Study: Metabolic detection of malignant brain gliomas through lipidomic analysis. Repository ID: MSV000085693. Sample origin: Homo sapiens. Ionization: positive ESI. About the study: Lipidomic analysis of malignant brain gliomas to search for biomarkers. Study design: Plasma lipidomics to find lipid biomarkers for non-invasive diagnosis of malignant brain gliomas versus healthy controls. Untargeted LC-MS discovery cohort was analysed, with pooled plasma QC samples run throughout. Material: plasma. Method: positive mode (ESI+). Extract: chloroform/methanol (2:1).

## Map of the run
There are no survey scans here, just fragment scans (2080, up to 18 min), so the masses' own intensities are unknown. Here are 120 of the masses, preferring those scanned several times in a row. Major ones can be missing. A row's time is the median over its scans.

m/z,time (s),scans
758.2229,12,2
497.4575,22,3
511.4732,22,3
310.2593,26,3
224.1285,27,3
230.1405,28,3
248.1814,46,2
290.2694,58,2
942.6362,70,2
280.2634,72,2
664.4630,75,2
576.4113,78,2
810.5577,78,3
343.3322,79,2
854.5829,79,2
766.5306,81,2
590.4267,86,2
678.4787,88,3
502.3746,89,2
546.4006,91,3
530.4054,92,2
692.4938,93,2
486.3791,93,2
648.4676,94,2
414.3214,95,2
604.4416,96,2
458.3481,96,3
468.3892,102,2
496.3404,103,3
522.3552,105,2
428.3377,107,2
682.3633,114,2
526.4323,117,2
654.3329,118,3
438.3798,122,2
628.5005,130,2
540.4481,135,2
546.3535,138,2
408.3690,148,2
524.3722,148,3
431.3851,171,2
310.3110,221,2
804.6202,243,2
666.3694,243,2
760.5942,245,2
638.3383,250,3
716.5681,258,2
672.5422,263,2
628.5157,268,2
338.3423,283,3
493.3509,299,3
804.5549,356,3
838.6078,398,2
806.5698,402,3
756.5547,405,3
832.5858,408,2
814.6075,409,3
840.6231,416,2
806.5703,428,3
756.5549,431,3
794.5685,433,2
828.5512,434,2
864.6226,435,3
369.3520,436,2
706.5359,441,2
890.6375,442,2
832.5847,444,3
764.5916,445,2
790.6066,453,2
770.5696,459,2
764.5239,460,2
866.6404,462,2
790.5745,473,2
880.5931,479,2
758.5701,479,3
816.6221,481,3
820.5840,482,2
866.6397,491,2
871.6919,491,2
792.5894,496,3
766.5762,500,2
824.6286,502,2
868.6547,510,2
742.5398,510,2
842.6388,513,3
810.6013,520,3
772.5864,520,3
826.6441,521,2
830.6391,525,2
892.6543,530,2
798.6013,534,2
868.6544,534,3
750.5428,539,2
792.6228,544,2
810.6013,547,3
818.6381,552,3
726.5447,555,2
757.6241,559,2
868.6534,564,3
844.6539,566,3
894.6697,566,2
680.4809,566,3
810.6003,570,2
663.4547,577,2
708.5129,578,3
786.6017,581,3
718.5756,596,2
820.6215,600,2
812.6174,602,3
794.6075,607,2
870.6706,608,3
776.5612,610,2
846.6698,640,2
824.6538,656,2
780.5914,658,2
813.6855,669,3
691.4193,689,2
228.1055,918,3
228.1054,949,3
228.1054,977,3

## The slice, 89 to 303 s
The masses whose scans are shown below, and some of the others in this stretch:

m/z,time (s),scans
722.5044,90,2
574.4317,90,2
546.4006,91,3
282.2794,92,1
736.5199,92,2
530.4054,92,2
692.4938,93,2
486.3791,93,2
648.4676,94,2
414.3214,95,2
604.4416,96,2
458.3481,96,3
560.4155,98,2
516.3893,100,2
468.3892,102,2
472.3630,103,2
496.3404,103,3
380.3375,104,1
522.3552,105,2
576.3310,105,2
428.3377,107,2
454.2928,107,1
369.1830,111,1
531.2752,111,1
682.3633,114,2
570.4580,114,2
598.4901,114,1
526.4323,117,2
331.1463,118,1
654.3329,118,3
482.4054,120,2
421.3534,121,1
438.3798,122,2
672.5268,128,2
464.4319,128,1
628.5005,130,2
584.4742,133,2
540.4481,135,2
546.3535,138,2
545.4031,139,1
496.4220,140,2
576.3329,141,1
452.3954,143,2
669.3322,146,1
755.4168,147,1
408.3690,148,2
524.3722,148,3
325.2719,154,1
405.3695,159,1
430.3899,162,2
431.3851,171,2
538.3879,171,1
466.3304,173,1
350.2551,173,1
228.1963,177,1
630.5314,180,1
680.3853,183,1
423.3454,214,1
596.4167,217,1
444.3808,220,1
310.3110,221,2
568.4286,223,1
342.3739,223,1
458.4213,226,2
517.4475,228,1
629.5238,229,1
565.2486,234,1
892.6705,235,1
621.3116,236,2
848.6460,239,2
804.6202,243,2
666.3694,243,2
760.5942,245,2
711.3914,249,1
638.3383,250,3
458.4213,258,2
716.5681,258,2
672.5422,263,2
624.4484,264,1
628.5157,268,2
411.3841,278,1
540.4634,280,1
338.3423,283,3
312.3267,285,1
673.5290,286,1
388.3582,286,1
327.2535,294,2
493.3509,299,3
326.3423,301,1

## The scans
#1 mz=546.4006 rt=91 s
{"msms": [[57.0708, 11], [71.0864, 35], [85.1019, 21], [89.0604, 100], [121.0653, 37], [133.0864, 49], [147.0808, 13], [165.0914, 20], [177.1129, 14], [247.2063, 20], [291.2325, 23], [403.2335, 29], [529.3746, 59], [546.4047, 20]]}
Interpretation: [M+NH4]+ of C29H52O8; a weak lead is CCCCCCCCCc1ccc(OCCOCCOCCOCCOCCOCCOCCO)cc1 or something close to it. Likely class: Benzene and substituted derivatives.
Candidates for C29H52O8 [M+NH4]+, with the chance of each: CCCCCCCCCc1ccc(OCCOCCOCCOCCOCCOCCOCCO)cc1 0.22 | CCCCCCC(C)(C)c1ccc(OCCOCCOCCOCCOCCOCCOCCO)cc1 0.18 | none of these 0.60
Assigned peaks: 57.0708: C4H9+ | 71.0864: C5H11+ | 85.1019: C6H13+ | 121.0653: C8H9O+ | 147.0808: C10H11O+ | 165.0914: C10H13O2+ | 247.2063: C17H27O+ | 291.2325: C19H31O2+ | 403.2335: C20H35O8+ | 529.3746: C29H53O8+ | 546.4047: C29H56NO8+ precursor

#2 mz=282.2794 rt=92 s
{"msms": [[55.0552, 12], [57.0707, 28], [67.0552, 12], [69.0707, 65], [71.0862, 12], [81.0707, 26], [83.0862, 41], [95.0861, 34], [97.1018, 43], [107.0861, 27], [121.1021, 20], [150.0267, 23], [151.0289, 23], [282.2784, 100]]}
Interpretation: Tentative: FA 18:1 amide (C18H35NO, [M+H]+). The chain is known only by its carbons and double bonds. Class: fatty acid amide.
Assigned peaks: 55.0552: C4H7+ | 57.0707: C4H9+ | 67.0552: C5H7+ | 69.0707: C5H9+ | 71.0862: C5H11+ | 81.0707: C6H9+ | 83.0862: C6H11+ | 95.0861: C7H11+ | 97.1018: C7H13+ | 107.0861: C8H11+ | 121.1021: C9H13+ | 282.2784: C18H36NO+ precursor

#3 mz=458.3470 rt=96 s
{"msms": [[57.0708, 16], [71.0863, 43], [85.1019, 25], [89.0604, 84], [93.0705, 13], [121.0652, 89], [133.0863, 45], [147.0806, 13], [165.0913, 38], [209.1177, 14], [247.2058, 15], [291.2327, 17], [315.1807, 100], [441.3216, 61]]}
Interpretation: Ion C25H48NO6+, likely [M+NH4]+ of C25H44O6; structure open. Likely class: Benzene and substituted derivatives.
Candidates for C25H44O6 [M+NH4]+, with the chance of each: CCCCCCC(C)(C)c1ccc(OCCOCCOCCOCCOCCO)cc1 0.28 | CCCCCCCCCc1ccc(OCCOCCOCCOCCOCCO)cc1 0.14 | none of these 0.58
Assigned peaks: 57.0708: C4H9+ | 71.0863: C5H11+ | 85.1019: C6H13+ | 93.0705: C7H9+ | 121.0652: C8H9O+ | 147.0806: C10H11O+ | 165.0913: C10H13O2+ | 209.1177: C12H17O3+ | 315.1807: C16H27O6+ | 441.3216: C25H45O6+

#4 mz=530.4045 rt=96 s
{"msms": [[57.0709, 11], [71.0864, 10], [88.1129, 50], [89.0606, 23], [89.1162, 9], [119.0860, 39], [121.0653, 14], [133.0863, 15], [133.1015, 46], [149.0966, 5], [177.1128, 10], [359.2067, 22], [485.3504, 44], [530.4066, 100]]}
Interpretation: Composition C29H56NO7+; not identified further. This scan alone may not settle the call.
Assigned peaks: 57.0709: C4H9+ | 71.0864: C5H11+ | 119.0860: C9H11+ | 121.0653: C8H9O+ | 133.1015: C10H13+ | 149.0966: C10H13O+ | 485.3504: C27H49O7+ | 530.4066: C29H56NO7+ precursor

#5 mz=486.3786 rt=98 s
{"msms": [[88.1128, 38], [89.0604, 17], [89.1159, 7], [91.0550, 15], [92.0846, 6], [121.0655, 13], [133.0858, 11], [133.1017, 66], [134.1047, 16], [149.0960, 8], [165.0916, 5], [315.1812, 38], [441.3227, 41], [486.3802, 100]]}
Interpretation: Tentative composition C27H52NO6+. This scan alone may not settle the call.
Assigned peaks: 91.0550: C7H7+ | 121.0655: C8H9O+ | 133.1017: C10H13+ | 149.0960: C10H13O+ | 165.0916: C10H13O2+ | 315.1812: C16H27O6+ | 441.3227: C25H45O6+ | 486.3802: C27H52NO6+ precursor

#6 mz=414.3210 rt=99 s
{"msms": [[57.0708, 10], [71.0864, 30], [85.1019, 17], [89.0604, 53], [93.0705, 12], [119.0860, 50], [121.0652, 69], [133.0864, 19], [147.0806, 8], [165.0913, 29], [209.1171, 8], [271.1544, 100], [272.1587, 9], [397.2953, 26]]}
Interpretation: [M+NH4]+ of C23H40O5; a weak lead is nonoxynol 4, CCCCCCCCCc1ccc(OCCOCCOCCOCCO)cc1 or something close to it.
Assigned peaks: 57.0708: C4H9+ | 71.0864: C5H11+ | 85.1019: C6H13+ | 93.0705: C7H9+ | 119.0860: C9H11+ | 121.0652: C8H9O+ | 147.0806: C10H11O+ | 165.0913: C10H13O2+ | 271.1544: C14H23O5+ | 397.2953: C23H41O5+

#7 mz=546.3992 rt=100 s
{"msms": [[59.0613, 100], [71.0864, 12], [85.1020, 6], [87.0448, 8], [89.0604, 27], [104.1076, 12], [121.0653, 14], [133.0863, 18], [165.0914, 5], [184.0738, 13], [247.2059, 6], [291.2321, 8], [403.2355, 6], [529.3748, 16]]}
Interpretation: Composition C29H56NO8+; not identified further. This scan alone may not settle the call.
Assigned peaks: 71.0864: C5H11+ | 85.1020: C6H13+ | 87.0448: C4H7O2+ | 121.0653: C8H9O+ | 165.0914: C10H13O2+ | 247.2059: C17H27O+ | 403.2355: C20H35O8+ | 529.3748: C29H53O8+

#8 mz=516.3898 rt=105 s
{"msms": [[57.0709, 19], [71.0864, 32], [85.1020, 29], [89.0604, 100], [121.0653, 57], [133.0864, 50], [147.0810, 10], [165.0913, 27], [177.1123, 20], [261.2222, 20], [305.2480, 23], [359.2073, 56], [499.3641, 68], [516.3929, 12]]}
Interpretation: [M+NH4]+ of C28H50O7; a weak lead is CCCCCCCCCCc1ccc(OCCOCCOCCOCCOCCOCCO)cc1 or something close to it.
Candidates for C28H50O7 [M+NH4]+, with the chance of each: CCCCCCCCCCc1ccc(OCCOCCOCCOCCOCCOCCO)cc1 0.30 | CCCCCCCC(C)(C)c1ccc(OCCOCCOCCOCCOCCOCCO)cc1 (in silico) 0.03 | none of these 0.67
Assigned peaks: 57.0709: C4H9+ | 71.0864: C5H11+ | 85.1020: C6H13+ | 121.0653: C8H9O+ | 147.0810: C10H11O+ | 165.0913: C10H13O2+ | 261.2222: C18H29O+ | 359.2073: C18H31O7+ | 499.3641: C28H51O7+ | 516.3929: C28H54NO7+ precursor

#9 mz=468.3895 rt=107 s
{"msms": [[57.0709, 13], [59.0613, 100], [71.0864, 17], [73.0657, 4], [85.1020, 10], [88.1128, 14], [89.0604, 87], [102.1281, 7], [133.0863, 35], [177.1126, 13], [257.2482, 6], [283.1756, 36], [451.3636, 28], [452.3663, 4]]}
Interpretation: Ion C24H54NO7+, likely [M+NH4]+ of C24H50O7; structure open. Likely class: Organooxygen compounds.
Candidates for C24H50O7 [M+NH4]+, with the chance of each: Hexaethylene glycol monododecyl ether, CCCCCCCCCCCCOCCOCCOCCOCCOCCOCCO 0.18 | CCCCCCCCCCC(C)OCCOCCOCCOCCOCCOCCO (in silico) 0.05 | CC(C)CC(C)CC(CC(C)C)OCCOCCOCCOCCOCCOCCO 0.04 | none of these 0.73
Assigned peaks: 57.0709: C4H9+ | 71.0864: C5H11+ | 73.0657: C4H9O+ | 85.1020: C6H13+ | 257.2482: C16H33O2+ | 283.1756: C12H27O7+ | 451.3636: C24H51O7+

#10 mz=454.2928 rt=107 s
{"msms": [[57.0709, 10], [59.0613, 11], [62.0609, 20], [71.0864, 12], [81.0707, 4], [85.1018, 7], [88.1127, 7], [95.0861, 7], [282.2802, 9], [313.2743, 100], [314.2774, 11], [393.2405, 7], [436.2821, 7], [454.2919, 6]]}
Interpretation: Lipid: LPE 16:0 (C21H44NO7P, [M+H]+).
Assigned peaks: 57.0709: C4H9+ | 62.0609: C2H8NO+ | 71.0864: C5H11+ | 81.0707: C6H9+ | 85.1018: C6H13+ | 88.1127: C5H14N+ | 95.0861: C7H11+ | 282.2802: C18H36NO+ | 313.2743: C19H37O3+ | 393.2405: C19H38O6P+ | 454.2919: C21H45NO7P+ precursor

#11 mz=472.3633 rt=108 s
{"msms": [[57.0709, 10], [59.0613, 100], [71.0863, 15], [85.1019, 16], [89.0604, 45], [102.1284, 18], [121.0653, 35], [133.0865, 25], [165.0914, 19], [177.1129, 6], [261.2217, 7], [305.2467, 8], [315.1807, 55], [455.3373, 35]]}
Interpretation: Ion C26H50NO6+, likely [M+NH4]+ of C26H46O6; structure open.
Assigned peaks: 57.0709: C4H9+ | 71.0863: C5H11+ | 85.1019: C6H13+ | 121.0653: C8H9O+ | 165.0914: C10H13O2+ | 315.1807: C16H27O6+ | 455.3373: C26H47O6+

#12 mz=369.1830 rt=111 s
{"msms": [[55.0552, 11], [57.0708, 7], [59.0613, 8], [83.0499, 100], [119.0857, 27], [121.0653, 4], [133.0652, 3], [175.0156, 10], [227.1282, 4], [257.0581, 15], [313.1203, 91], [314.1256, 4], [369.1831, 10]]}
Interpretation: Small ions: 119.0857 C9H11+, 83.0499 C5H7O+, 59.0613 C2H7N2+, 57.0708 C4H9+, 55.0552 C4H7+. Tentative formulas, best first: C21H25N2O4+, score 0.13.

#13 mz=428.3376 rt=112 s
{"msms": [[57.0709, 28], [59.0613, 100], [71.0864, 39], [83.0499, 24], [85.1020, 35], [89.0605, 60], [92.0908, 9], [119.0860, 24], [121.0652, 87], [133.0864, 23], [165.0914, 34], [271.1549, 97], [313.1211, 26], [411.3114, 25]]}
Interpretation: Ion C24H46NO5+, likely [M+NH4]+ of C24H42O5; structure open.
Assigned peaks: 57.0709: C4H9+ | 71.0864: C5H11+ | 83.0499: C5H7O+ | 85.1020: C6H13+ | 119.0860: C9H11+ | 121.0652: C8H9O+ | 165.0914: C10H13O2+ | 271.1549: C14H23O5+ | 411.3114: C24H43O5+

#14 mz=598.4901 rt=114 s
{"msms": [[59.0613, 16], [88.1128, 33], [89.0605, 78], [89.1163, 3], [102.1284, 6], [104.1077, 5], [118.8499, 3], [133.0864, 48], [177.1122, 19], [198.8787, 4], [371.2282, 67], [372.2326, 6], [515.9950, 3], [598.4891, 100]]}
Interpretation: Composition C31H68NO9+; not identified further.
Assigned peaks: 371.2282: C16H35O9+ | 598.4891: C31H68NO9+ precursor

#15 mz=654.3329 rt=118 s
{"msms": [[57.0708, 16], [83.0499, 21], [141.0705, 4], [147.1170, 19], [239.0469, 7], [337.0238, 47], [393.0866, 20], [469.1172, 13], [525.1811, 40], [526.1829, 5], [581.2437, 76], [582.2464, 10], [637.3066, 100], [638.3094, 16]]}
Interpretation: Tentatively CC(C)(C)c1ccc(OP2(=O)OCC3(CO2)COP(=O)(Oc2ccc(C(C)(C)C)cc2C(C)(C)C)OC3)c(C(C)(C)C)c1 (C33H50O8P2, [M+NH4]+). Likely class: Organic phosphoric acids and derivatives.
Candidates for C33H50O8P2 [M+NH4]+, with the chance of each: CC(C)(C)c1ccc(OP2(=O)OCC3(CO2)COP(=O)(Oc2ccc(C(C)(C)C)cc2C(C)(C)C)OC3)c(C(C)(C)C)c1 0.65 | none of these 0.35
Assigned peaks: 57.0708: C4H9+ | 83.0499: C5H7O+ | 141.0705: C11H9+ | 147.1170: C11H15+ | 525.1811: C25H35O8P2+ | 581.2437: C29H43O8P2+ | 637.3066: C33H51O8P2+

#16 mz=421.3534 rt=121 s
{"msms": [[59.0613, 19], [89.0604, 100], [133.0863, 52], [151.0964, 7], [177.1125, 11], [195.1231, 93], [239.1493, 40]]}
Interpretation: Ion C23H49O6+, likely [M+H]+ of C23H48O6; structure open. Likely class: Organooxygen compounds.
Candidates for C23H48O6 [M+H]+, with the chance of each: 2-[2-[2-[2-(2-tridecoxyethoxy)ethoxy]ethoxy]ethoxy]ethanol, CCCCCCCCCCCCCOCCOCCOCCOCCOCCO 0.16 | CCCCCCCCCCCC(C)OCCOCCOCCOCCOCCO (in silico) 0.08 | none of these 0.76
Assigned peaks: 151.0964: C6H15O4+ | 195.1231: C8H19O5+ | 239.1493: C10H23O6+

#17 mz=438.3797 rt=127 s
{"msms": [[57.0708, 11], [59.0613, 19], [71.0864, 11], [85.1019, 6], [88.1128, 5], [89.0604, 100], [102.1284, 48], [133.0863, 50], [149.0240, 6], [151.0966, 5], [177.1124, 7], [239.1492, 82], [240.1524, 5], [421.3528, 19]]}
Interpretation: Comes out with scan 16, and the two masses fit one molecule, C23H48O6, as [M+H]+ there and [M+NH4]+ here. The ion is then C23H52NO6+.
Assigned peaks: 57.0708: C4H9+ | 71.0864: C5H11+ | 85.1019: C6H13+ | 151.0966: C6H15O4+ | 239.1492: C10H23O6+

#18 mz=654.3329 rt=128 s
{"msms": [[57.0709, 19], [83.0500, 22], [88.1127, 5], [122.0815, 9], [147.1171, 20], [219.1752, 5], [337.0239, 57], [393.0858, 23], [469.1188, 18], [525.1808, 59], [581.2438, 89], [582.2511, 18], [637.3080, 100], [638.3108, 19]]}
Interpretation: Tentatively CC(C)(C)c1ccc(OP2(=O)OCC3(CO2)COP(=O)(Oc2ccc(C(C)(C)C)cc2C(C)(C)C)OC3)c(C(C)(C)C)c1 (C33H50O8P2, [M+NH4]+). Likely class: Organic phosphoric acids and derivatives.
Candidates for C33H50O8P2 [M+NH4]+, with the chance of each: CC(C)(C)c1ccc(OP2(=O)OCC3(CO2)COP(=O)(Oc2ccc(C(C)(C)C)cc2C(C)(C)C)OC3)c(C(C)(C)C)c1 0.64 | none of these 0.36
Assigned peaks: 57.0709: C4H9+ | 83.0500: C5H7O+ | 147.1171: C11H15+ | 219.1752: C15H23O+ | 469.1188: C21H27O8P2+ | 525.1808: C25H35O8P2+ | 581.2438: C29H43O8P2+ | 637.3080: C33H51O8P2+

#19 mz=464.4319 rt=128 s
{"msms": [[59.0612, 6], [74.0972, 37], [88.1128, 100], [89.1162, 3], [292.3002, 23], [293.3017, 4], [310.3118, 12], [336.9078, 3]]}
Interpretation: Small ions: 88.1128 C5H14N+, 74.0972 C4H12N+, 59.0612 C2H7N2+.

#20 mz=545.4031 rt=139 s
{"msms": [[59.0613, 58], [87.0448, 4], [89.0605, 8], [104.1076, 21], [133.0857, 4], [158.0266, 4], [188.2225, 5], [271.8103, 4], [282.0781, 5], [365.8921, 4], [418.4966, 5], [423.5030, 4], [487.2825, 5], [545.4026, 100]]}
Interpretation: Composition C28H58NaO8+; not identified further. Another ion of the same compound would help confirm this.

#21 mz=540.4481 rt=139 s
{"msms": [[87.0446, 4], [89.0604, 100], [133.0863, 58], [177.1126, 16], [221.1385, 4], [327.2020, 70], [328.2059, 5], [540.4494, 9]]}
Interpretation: [M+NH4]+ of C28H58O8; a weak lead is CCCCCCCCCCCCCCOCCOCCOCCOCCOCCOCCOCCO or something close to it. Likely class: Organooxygen compounds.
Assigned peaks: 87.0446: C4H7O2+ | 327.2020: C14H31O8+ | 540.4494: C28H62NO8+ precursor

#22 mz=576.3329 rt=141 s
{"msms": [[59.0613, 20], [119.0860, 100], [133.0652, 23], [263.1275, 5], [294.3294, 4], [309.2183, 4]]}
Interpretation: Small ions: 119.0860 C9H11+, 59.0613 C2H7N2+.

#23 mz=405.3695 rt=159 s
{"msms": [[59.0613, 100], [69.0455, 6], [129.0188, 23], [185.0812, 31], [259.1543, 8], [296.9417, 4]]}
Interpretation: Small ions: 69.0455 C3H5N2+, 59.0613 C2H7N2+. Tentative formulas, best first: C22H49N2O4+, score 0.20.

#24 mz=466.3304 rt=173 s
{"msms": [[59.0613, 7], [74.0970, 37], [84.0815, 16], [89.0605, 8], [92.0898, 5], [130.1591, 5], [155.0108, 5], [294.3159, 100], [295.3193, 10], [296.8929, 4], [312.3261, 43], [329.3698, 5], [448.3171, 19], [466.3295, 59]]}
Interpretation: Ion C23H49NO6P+, likely [M+H]+ of C23H48NO6P; structure open. Likely class: Glycerophospholipids.
Candidates for C23H48NO6P [M+H]+, with the chance of each: CCCCCCCCC=CCCCCCCCCNCCOP(=O)(O)OCC(O)CO (in silico) 0.15 | none of these 0.85
Assigned peaks: 74.0970: C4H12N+ | 84.0815: C5H10N+ | 130.1591: C8H20N+ | 155.0108: C3H8O5P+ | 294.3159: C20H40N+ | 466.3295: C23H49NO6P+ precursor

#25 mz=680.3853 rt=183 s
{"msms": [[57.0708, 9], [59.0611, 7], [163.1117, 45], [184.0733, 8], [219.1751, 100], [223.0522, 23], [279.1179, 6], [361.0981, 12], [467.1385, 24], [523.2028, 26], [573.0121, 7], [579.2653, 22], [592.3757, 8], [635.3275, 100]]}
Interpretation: Small ions: 59.0611 C2H7N2+, 57.0708 C4H9+.

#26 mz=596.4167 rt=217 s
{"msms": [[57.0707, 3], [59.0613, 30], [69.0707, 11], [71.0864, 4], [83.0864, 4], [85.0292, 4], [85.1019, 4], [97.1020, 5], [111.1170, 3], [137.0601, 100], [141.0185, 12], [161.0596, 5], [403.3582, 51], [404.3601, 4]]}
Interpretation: Ion C33H58NO8+, likely [M+NH4]+ of C33H54O8; structure open.
Assigned peaks: 69.0707: C5H9+ | 71.0864: C5H11+ | 83.0864: C6H11+ | 97.1020: C7H13+ | 137.0601: C8H9O2+ | 141.0185: C6H5O4+ | 161.0596: C10H9O2+ | 403.3582: C27H47O2+

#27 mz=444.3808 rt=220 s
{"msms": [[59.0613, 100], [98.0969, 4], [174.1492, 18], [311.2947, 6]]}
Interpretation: Small ions: 59.0613 C2H7N2+. Tentative formulas, best first: C24H50N3O4+, score 0.50.

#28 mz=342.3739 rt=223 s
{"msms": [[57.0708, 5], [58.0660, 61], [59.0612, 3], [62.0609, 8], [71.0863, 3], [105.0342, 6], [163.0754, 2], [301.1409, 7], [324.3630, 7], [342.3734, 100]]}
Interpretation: Composition C22H48NO+; not identified further. Likely class: Organonitrogen compounds.
Assigned peaks: 57.0708: C4H9+ | 58.0660: C3H8N+ | 62.0609: C2H8NO+ | 71.0863: C5H11+ | 324.3630: C22H46N+ | 342.3734: C22H48NO+ precursor

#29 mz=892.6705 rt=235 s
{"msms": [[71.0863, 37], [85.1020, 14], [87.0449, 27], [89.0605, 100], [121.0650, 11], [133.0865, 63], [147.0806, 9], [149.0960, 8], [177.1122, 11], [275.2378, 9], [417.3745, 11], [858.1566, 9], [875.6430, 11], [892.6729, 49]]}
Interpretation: Ion C48H94NO13+, likely [M+NH4]+ of C48H90O13; structure open.
Assigned peaks: 71.0863: C5H11+ | 85.1020: C6H13+ | 87.0449: C4H7O2+ | 121.0650: C8H9O+ | 147.0806: C10H11O+ | 149.0960: C10H13O+ | 275.2378: C19H31O+ | 417.3745: C28H49O2+ | 892.6729: C48H94NO13+ precursor

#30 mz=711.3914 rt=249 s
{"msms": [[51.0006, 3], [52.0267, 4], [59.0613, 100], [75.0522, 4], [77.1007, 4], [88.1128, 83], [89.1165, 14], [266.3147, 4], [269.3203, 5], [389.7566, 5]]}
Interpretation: Small ions: 88.1128 C5H14N+, 59.0613 C2H7N2+.

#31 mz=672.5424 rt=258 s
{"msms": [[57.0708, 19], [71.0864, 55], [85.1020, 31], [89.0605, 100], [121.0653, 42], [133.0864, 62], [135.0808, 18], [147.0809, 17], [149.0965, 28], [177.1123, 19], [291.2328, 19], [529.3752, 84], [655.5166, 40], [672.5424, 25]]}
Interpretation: Composition C38H74NO8+; not identified further.
Assigned peaks: 57.0708: C4H9+ | 71.0864: C5H11+ | 85.1020: C6H13+ | 121.0653: C8H9O+ | 135.0808: C9H11O+ | 147.0809: C10H11O+ | 149.0965: C10H13O+ | 291.2328: C19H31O2+ | 529.3752: C29H53O8+ | 655.5166: C38H71O8+ | 672.5424: C38H74NO8+ precursor

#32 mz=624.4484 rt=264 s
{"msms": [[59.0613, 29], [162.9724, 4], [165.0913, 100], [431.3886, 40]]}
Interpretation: Ion C35H62NO8+, likely [M+NH4]+ of C35H58O8; structure open. Likely class: Prenol lipids.
Candidates for C35H58O8 [M+NH4]+, with the chance of each: Cc1c(C)c2c(c(C)c1OC1OC(C(=O)O)C(O)C(O)C1O)CCC(C)(CCCC(C)CCCC(C)CCCC(C)C)O2 (in silico) 0.13 | none of these 0.87
Assigned peaks: 165.0913: C10H13O2+

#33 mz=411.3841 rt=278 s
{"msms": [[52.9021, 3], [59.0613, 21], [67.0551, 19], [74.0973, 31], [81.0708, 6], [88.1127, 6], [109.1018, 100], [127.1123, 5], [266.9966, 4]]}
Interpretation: Ion C26H51O3+, likely [M+H]+ of C26H50O3; structure open. Likely class: Fatty Acyls.
Assigned peaks: 67.0551: C5H7+ | 81.0708: C6H9+ | 109.1018: C8H13+ | 127.1123: C8H15O+

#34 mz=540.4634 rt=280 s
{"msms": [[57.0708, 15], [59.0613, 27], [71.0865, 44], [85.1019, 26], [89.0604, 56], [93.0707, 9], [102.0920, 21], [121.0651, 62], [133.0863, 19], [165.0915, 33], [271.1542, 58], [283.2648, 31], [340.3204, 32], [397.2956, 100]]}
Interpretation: Composition C32H62NO5+; not identified further.
Assigned peaks: 57.0708: C4H9+ | 71.0865: C5H11+ | 85.1019: C6H13+ | 93.0707: C7H9+ | 121.0651: C8H9O+ | 165.0915: C10H13O2+ | 283.2648: C18H35O2+ | 397.2956: C23H41O5+

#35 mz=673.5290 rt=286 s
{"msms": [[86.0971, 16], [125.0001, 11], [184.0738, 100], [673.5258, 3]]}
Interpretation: Fragments are those of a sphingomyelin. Mass fits SM 32:2;O2, C37H73N2O6P, as [M+H]+. Sum composition; the individual chains are not resolved.
Assigned peaks: 86.0971: C5H12N+ | 125.0001: C2H6O4P+ | 184.0738: C5H15NO4P+ | 673.5258: C37H74N2O6P+ precursor

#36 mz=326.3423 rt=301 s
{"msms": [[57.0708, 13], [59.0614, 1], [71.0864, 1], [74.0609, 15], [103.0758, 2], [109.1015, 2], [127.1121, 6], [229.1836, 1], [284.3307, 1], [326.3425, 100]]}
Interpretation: Ion C21H44NO+, likely [M+H]+ of C21H43NO; structure open.
Candidates for C21H43NO [M+H]+, with the chance of each: N-methyl-N-octadecylacetamide, CCCCCCCCCCCCCCCCCCN(C)C(C)=O 0.48 | none of these 0.52
Assigned peaks: 57.0708: C4H9+ | 71.0864: C5H11+ | 74.0609: C3H8NO+ | 109.1015: C8H13+ | 127.1121: C8H15O+ | 326.3425: C21H44NO+ precursor

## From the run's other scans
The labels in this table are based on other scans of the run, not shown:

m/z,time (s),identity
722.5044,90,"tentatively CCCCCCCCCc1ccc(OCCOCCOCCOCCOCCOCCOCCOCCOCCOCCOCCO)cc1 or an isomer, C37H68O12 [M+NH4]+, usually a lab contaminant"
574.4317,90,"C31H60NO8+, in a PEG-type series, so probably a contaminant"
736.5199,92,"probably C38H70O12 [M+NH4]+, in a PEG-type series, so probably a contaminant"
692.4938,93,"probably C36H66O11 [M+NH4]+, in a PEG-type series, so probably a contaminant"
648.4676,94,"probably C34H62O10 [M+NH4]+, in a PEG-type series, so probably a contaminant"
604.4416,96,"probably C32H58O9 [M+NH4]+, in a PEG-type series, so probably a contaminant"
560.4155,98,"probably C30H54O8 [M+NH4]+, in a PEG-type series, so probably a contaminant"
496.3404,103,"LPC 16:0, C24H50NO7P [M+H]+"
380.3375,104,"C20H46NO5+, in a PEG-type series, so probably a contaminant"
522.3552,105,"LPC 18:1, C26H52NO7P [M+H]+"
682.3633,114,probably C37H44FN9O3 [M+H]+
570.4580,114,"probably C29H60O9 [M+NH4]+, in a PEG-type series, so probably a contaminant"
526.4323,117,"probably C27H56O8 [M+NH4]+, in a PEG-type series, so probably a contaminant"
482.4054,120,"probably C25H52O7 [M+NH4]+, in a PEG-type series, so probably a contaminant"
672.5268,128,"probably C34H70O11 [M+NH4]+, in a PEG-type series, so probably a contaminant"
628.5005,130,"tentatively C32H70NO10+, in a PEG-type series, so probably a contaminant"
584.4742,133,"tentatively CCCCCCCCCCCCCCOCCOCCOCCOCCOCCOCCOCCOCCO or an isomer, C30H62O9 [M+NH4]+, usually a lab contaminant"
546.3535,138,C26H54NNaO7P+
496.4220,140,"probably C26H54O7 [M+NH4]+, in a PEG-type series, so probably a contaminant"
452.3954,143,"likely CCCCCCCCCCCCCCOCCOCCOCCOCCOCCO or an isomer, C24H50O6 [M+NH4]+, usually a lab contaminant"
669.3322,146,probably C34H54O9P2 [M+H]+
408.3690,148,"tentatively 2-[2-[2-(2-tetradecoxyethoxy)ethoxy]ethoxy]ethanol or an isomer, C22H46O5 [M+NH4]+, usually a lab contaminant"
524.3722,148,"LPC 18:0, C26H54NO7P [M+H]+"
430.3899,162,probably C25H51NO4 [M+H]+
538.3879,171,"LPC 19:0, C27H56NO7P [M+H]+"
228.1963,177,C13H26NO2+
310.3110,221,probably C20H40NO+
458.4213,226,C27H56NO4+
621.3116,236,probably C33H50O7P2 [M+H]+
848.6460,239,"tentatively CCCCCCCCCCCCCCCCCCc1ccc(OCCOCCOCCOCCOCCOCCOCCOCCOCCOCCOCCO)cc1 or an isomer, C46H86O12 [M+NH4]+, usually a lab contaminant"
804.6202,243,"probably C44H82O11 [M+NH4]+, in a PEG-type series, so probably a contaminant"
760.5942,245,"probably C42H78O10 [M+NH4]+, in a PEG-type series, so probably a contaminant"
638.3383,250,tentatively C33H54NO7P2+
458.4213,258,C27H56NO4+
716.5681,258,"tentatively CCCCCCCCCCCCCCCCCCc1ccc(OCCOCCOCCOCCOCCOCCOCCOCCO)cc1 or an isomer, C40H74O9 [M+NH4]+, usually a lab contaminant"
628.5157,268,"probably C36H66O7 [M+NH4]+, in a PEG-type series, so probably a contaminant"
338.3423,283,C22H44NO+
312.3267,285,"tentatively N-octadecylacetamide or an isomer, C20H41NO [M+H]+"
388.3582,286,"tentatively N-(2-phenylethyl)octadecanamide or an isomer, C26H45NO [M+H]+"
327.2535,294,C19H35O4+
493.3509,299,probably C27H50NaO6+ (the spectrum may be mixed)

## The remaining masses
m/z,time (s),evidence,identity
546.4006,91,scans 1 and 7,"tentatively CCCCCCCCCc1ccc(OCCOCCOCCOCCOCCOCCOCCO)cc1 or an isomer, C29H52O8 [M+NH4]+, usually a lab contaminant"
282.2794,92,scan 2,"tentatively FA 18:1 amide or an isomer, C18H35NO [M+H]+, usually a lab contaminant"
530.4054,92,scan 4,"probably C29H56NO7+, in a PEG-type series, so probably a contaminant"
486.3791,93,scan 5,"tentatively C27H52NO6+, in a PEG-type series, so probably a contaminant"
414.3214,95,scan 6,"tentatively nonoxynol 4 or an isomer, C23H40O5 [M+NH4]+, usually a lab contaminant"
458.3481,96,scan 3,"probably C25H44O6 [M+NH4]+, in a PEG-type series, so probably a contaminant"
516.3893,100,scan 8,"tentatively CCCCCCCCCCc1ccc(OCCOCCOCCOCCOCCOCCO)cc1 or an isomer, C28H50O7 [M+NH4]+, usually a lab contaminant"
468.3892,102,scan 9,"probably C24H50O7 [M+NH4]+, in a PEG-type series, so probably a contaminant"
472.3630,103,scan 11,"probably C26H46O6 [M+NH4]+, in a PEG-type series, so probably a contaminant"
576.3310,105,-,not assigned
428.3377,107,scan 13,"probably C24H42O5 [M+NH4]+, in a PEG-type series, so probably a contaminant"
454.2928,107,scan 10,"LPE 16:0, C21H44NO7P [M+H]+"
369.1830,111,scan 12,not assigned
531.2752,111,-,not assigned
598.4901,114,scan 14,"C31H68NO9+, in a PEG-type series, so probably a contaminant"
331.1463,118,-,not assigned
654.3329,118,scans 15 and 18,"tentatively CC(C)(C)c1ccc(OP2(=O)OCC3(CO2)COP(=O)(Oc2ccc(C(C)(C)C)cc2C(C)(C)C)OC3)c(C(C)(C)C)c1, C33H50O8P2 [M+NH4]+, usually a lab contaminant"
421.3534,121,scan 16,probably C23H48O6 [M+H]+
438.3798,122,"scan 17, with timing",probably [M+NH4]+ of the molecule that gives 421.3534 (C23H48O6)
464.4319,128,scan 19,not assigned
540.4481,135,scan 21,"tentatively CCCCCCCCCCCCCCOCCOCCOCCOCCOCCOCCOCCO or an isomer, C28H58O8 [M+NH4]+, usually a lab contaminant"
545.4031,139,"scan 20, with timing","probably [M+Na]+ of the molecule that gives 540.4481 (tentatively CCCCCCCCCCCCCCOCCOCCOCCOCCOCCOCCOCCO or an isomer), usually a lab contaminant"
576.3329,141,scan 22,not assigned
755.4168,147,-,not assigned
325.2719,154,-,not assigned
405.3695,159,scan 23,not assigned
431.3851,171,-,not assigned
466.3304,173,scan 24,probably C23H48NO6P [M+H]+
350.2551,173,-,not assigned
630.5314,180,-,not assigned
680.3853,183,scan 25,not assigned
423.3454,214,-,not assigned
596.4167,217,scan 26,probably C33H54O8 [M+NH4]+
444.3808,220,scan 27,not assigned
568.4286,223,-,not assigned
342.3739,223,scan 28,C22H48NO+
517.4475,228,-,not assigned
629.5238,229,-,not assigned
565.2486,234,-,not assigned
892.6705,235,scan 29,"probably C48H90O13 [M+NH4]+, in a PEG-type series, so probably a contaminant"
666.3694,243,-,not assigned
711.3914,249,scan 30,not assigned
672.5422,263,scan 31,"C38H74NO8+, in a PEG-type series, so probably a contaminant"
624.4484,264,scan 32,probably C35H58O8 [M+NH4]+
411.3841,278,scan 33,probably C26H50O3 [M+H]+
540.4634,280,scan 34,"C32H62NO5+, in a PEG-type series, so probably a contaminant"
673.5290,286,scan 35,"SM 32:2;O2, C37H73N2O6P [M+H]+"
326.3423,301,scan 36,probably C21H43NO [M+H]+

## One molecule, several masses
- At 121 s, 2 masses probably come from one molecule, C23H48O6: 421.3534 [M+H]+ and 438.3798 [M+NH4]+.
- At 135 s, 2 masses probably come from one molecule, tentatively CCCCCCCCCCCCCCOCCOCCOCCOCCOCCOCCOCCO or an isomer (C28H58O8), usually a lab contaminant: 540.4481 [M+NH4]+ and 545.4031 [M+Na]+.